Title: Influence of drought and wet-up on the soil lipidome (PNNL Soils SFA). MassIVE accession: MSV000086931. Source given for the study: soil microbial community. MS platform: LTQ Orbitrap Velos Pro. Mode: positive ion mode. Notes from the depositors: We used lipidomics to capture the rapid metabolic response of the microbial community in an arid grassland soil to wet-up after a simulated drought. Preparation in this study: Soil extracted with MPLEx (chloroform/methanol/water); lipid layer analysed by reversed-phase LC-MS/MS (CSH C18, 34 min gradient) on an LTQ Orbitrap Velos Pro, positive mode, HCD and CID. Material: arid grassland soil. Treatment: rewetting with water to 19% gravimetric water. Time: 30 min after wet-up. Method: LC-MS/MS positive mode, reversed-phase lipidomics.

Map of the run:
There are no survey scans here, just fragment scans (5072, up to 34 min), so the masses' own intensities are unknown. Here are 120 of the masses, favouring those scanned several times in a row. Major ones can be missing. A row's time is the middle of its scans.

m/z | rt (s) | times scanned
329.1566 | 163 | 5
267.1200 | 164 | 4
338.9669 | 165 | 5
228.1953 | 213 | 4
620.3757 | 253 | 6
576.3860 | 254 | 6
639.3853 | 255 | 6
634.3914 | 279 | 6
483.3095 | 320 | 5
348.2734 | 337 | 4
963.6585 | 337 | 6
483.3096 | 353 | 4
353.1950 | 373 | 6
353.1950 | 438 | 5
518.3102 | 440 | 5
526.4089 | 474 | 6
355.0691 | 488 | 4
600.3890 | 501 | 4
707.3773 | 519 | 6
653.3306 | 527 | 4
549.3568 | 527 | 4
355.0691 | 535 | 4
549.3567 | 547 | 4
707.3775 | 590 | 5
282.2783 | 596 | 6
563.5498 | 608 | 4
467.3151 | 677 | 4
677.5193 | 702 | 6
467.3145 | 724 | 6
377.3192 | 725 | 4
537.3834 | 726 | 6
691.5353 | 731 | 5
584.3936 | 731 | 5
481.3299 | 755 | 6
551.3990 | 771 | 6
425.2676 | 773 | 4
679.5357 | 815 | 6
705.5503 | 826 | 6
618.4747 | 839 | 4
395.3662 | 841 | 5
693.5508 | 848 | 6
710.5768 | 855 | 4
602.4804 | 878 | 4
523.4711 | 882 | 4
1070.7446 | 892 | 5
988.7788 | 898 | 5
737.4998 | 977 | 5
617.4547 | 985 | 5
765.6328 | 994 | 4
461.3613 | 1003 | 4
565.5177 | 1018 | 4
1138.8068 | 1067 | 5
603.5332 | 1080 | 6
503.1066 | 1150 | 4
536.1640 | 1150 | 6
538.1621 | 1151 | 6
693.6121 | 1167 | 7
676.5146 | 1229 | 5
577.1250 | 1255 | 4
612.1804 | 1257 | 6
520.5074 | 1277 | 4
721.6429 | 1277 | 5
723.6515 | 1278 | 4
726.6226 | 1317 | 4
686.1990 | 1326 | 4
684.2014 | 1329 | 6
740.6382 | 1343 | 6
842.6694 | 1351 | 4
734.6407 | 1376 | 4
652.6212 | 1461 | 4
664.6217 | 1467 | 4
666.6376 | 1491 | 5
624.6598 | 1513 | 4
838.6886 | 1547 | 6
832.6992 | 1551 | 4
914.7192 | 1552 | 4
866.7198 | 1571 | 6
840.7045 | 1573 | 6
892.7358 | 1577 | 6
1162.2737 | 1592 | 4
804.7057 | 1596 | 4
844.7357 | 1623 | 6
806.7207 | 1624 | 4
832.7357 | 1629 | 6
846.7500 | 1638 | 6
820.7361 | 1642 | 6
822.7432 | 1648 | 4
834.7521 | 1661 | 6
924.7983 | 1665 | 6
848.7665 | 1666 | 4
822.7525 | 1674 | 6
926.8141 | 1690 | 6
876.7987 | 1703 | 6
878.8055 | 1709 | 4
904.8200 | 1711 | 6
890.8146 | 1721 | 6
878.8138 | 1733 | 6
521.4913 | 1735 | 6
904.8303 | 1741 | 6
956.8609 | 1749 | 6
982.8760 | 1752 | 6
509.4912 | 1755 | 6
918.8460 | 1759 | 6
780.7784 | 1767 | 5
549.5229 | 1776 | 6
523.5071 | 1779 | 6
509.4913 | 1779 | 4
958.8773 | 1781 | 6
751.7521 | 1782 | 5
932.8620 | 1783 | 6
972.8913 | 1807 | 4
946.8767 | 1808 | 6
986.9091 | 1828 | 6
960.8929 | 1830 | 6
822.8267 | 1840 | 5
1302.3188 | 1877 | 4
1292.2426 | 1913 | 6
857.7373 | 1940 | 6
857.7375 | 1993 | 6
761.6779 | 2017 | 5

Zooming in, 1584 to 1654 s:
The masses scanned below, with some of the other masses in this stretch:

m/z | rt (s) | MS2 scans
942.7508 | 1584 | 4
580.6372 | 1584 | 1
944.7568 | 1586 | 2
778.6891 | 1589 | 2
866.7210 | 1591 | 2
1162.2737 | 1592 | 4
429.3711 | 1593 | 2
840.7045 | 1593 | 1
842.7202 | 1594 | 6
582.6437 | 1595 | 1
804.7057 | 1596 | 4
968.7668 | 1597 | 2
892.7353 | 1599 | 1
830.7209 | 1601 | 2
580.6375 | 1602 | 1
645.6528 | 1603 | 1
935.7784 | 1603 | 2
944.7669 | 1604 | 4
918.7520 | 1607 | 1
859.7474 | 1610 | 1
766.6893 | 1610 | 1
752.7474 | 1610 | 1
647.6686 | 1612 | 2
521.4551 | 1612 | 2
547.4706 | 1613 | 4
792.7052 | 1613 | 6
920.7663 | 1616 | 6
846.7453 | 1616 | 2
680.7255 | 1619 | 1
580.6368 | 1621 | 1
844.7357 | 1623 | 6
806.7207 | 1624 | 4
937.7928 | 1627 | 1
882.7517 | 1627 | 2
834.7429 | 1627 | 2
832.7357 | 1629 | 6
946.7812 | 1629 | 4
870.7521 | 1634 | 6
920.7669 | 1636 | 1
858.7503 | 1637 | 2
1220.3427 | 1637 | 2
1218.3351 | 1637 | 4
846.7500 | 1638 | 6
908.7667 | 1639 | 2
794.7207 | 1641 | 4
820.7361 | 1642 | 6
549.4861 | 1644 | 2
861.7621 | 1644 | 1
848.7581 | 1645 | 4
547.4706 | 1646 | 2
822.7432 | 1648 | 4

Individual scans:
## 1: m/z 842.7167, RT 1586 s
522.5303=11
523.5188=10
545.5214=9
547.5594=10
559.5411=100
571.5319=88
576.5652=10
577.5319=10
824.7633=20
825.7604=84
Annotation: Tentative composition C53H96NO6+. A better scan would help confirm this. Confidence 0.88.
Peaks: m/z 577.5319 C41H69O+; m/z 571.5319 C38H69NO2+•; m/z 559.5411 C38H71O2+

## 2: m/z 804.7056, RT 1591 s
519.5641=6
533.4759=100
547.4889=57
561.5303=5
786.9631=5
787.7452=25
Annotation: Tentative composition C50H94NO6+.
Peaks: m/z 533.4759 C31H65O6+

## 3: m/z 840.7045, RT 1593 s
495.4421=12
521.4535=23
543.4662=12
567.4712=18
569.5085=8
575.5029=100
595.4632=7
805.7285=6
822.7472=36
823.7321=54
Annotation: Ion C53H94NO6+, likely [M+NH4]+ of C53H90O6; structure open. Confidence 0.80. Likely class: Glycerolipids.
Peaks: m/z 575.5029 C37H67O4+; m/z 521.4535 C33H61O4+; m/z 495.4421 C34H57NO+•

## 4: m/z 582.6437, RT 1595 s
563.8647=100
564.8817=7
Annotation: Reads as inorganic or metal-containing ion. A better scan would help confirm this. Confidence 0.78.

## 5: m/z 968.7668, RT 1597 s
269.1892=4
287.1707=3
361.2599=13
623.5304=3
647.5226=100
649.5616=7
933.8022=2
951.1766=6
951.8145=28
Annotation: Composition C63H102NO6+; not identified further. A better scan would help confirm this. Confidence 0.91.
Peaks: m/z 647.5226 C40H71O6+; m/z 361.2599 C22H35NO3+•; m/z 269.1892 C19H25O+

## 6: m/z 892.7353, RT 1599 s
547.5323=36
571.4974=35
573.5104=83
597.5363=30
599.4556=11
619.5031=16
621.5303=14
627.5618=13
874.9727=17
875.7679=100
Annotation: Tentative composition C57H98NO6+.

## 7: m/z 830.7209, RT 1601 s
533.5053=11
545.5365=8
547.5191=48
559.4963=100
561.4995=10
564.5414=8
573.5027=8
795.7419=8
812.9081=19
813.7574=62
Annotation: Tentative composition C52H96NO6+. A better scan would help confirm this.

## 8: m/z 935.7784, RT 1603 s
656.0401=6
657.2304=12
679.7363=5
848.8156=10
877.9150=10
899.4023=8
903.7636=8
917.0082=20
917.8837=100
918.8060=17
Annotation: Tentative composition C59H103N2O6+. Another ion of the same compound would help confirm this.

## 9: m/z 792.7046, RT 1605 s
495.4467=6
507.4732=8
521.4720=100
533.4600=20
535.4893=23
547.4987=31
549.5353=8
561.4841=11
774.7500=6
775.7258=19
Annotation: Tentative composition C49H94NO6+. Some main peaks are unassigned, so the spectrum may be mixed.

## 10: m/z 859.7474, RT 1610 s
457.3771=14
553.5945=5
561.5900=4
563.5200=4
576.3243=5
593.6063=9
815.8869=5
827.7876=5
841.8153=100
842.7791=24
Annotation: Tentative composition C53H99N2O6+. Another ion of the same compound would help confirm this.

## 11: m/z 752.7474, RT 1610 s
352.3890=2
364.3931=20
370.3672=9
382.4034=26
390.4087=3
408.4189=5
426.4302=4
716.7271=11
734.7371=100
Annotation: Tentatively the lipid Cer 48:0;O3 (C48H97NO4, [M+H]+). Confidence 0.67.
Peaks: m/z 734.7371 C48H96NO3+ (loss of H2O); m/z 716.7271 C48H94NO2+ (loss of 2 H2O); m/z 426.4302 C27H56NO2+; m/z 408.4189 C27H54NO+; m/z 382.4034 C25H52NO+; m/z 370.3672 C23H48NO2+; m/z 364.3931 C25H50N+

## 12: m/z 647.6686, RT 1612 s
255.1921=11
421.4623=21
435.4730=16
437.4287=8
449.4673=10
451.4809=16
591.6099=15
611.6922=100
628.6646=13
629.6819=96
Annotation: Tentative composition C44H87O2+. A better scan would help confirm this. Some main peaks are unassigned, so the spectrum may be mixed.

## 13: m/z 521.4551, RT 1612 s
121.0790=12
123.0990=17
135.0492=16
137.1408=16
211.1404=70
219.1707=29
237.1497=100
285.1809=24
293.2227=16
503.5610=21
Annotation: Composition C33H61O4+; not identified further. A better scan would help confirm this.

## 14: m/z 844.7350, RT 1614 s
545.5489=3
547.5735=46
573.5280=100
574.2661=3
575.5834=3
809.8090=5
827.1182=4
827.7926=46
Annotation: Tentative composition C53H98NO6+. A better scan would help confirm this.

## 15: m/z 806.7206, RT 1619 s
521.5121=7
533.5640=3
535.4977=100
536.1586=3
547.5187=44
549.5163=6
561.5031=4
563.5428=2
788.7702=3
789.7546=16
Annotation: Composition C50H96NO6+; not identified further. A better scan would help confirm this.

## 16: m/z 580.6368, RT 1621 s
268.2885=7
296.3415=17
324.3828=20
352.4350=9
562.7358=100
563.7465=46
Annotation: Reads as inorganic or metal-containing ion. A better scan would help confirm this. Confidence 0.78.

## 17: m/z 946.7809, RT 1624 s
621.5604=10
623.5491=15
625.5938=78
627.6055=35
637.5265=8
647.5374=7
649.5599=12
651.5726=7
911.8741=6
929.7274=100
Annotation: Tentative composition C61H104NO6+.

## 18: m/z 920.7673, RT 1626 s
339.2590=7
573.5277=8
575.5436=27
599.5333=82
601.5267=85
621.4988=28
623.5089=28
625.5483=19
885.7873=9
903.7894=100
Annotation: Tentative composition C59H102NO6+.

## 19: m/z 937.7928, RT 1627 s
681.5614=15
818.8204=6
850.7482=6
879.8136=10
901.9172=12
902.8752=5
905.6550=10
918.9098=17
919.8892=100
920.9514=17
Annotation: Tentative composition C59H105N2O6+. Another ion of the same compound would help confirm this.

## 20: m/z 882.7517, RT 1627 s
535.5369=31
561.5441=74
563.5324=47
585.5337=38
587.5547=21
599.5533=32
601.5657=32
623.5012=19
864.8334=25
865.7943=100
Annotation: Tentative composition C56H100NO6+.

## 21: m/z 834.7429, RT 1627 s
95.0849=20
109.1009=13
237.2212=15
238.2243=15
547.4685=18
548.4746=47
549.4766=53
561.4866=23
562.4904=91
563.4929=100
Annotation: Tentative composition C52H98NO6+. What was isolated is the M+2 isotope of that ion.

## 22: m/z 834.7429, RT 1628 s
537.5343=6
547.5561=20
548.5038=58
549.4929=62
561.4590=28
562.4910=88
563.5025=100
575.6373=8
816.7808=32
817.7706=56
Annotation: Tentative composition C52H98NO6+. What was isolated is the M+2 isotope of that ion.

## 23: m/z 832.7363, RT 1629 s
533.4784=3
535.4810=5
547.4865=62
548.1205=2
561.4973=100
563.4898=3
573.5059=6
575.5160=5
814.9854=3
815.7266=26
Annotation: Tentative composition C52H98NO6+. Confidence 0.72.
Peaks: m/z 573.5059 C34H69O6+

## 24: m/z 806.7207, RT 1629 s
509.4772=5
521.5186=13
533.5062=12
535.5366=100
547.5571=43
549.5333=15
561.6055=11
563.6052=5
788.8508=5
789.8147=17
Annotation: Composition C50H96NO6+; not identified further. A better scan would help confirm this.

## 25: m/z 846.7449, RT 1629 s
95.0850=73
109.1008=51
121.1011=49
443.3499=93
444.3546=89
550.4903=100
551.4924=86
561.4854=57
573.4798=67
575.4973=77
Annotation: Tentative composition C53H98NO6+. What was isolated is the M+2 isotope of that ion.

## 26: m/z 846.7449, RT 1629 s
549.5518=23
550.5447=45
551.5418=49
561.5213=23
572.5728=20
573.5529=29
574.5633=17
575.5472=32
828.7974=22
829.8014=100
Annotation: Tentative composition C53H98NO6+. What was isolated is the M+2 isotope of that ion.

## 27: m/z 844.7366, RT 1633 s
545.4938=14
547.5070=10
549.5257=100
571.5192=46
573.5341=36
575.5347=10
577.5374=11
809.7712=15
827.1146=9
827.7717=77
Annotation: Tentative composition C53H98NO6+.

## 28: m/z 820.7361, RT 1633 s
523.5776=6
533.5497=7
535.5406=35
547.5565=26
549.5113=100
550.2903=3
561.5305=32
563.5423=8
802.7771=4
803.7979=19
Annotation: Tentative composition C51H98NO6+.

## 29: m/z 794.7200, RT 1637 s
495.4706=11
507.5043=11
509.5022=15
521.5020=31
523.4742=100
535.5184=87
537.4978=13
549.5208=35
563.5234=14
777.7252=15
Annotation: Tentative composition C49H96NO6+.

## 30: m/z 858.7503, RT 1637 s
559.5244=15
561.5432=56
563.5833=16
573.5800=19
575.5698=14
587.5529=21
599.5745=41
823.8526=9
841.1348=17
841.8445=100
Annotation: Tentative composition C54H100NO6+.

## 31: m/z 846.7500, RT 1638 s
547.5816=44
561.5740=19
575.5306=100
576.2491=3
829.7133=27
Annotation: Tentative composition C53H100NO6+. A better scan would help confirm this.

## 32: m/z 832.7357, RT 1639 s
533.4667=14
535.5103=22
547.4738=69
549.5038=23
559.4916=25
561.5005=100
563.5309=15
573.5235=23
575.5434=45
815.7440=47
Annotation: Tentative composition C52H98NO6+.

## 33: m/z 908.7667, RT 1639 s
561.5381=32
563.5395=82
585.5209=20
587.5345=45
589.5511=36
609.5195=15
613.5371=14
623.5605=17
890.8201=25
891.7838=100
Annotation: Tentative composition C58H102NO6+. Confidence 0.88. Likely class: Glycerolipids.
Peaks: m/z 623.5605 C39H75O5+; m/z 613.5371 C37H73O6+; m/z 589.5511 C39H73O3+; m/z 585.5209 C39H69O3+; m/z 563.5395 C37H71O3+; m/z 561.5381 C41H69+

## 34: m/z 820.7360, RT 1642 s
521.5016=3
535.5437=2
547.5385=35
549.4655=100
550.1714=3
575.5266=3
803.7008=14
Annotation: Tentative composition C51H98NO6+. A better scan would help confirm this. Some main peaks are unassigned, so the spectrum may be mixed.

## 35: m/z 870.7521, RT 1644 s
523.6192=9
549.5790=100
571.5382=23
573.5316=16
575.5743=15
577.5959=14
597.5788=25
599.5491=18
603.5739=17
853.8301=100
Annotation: Tentative composition C55H100NO6+.

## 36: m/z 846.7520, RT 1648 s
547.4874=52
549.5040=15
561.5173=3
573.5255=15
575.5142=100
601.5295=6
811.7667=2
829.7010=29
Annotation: Tentative composition C53H100NO6+.

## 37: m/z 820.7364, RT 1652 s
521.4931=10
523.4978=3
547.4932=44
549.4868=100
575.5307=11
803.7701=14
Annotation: Tentative composition C51H98NO6+.
Peaks: m/z 549.4868 C35H65O4+; m/z 547.4932 C32H67O6+; m/z 521.4931 C34H65O3+

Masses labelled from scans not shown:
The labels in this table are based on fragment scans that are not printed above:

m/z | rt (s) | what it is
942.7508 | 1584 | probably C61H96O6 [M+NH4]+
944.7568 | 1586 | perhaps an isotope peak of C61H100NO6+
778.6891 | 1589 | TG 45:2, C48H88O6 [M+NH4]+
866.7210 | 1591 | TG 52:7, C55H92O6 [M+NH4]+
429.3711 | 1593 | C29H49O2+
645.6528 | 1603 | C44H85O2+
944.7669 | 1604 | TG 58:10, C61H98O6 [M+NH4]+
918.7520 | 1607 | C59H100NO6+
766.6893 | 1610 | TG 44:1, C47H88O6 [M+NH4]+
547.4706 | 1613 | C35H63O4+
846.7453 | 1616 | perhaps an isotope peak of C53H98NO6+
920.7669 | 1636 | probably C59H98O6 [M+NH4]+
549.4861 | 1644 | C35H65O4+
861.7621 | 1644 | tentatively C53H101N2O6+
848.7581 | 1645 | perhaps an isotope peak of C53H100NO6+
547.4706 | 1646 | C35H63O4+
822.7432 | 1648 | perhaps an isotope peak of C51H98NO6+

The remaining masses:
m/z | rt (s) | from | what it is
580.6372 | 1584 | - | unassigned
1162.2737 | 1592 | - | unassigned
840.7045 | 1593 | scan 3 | probably C53H90O6 [M+NH4]+
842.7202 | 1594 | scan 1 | tentatively C53H96NO6+
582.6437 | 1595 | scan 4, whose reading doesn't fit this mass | unassigned
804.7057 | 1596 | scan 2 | tentatively C50H94NO6+
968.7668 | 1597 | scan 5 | probably C63H102NO6+
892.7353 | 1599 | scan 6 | tentatively C57H98NO6+
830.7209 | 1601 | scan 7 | tentatively C52H96NO6+
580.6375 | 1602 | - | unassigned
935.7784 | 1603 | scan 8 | tentatively C59H103N2O6+
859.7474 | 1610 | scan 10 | tentatively C53H99N2O6+
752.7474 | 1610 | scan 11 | tentatively Cer 48:0;O3, C48H97NO4 [M+H]+
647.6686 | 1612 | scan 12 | tentatively C44H87O2+ (the spectrum may be mixed)
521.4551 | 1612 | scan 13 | probably C33H61O4+
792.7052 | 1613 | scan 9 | tentatively C49H94NO6+ (the spectrum may be mixed)
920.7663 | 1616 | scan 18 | tentatively C59H102NO6+
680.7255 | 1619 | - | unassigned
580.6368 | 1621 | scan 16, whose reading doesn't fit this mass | unassigned
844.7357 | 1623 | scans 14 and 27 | tentatively C53H98NO6+
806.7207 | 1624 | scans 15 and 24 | probably C50H96NO6+
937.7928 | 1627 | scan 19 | tentatively C59H105N2O6+
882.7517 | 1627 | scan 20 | tentatively C56H100NO6+
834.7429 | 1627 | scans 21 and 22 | perhaps an isotope peak of C52H98NO6+
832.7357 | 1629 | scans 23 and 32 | tentatively C52H98NO6+
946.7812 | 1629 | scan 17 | tentatively C61H104NO6+
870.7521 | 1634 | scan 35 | tentatively C55H100NO6+
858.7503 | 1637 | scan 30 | tentatively C54H100NO6+
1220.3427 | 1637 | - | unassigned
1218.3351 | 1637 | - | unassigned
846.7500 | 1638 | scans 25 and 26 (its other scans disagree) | perhaps an isotope peak of C53H98NO6+
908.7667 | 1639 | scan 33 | tentatively C58H102NO6+
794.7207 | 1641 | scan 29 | tentatively C49H96NO6+
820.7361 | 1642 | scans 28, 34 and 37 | tentatively C51H98NO6+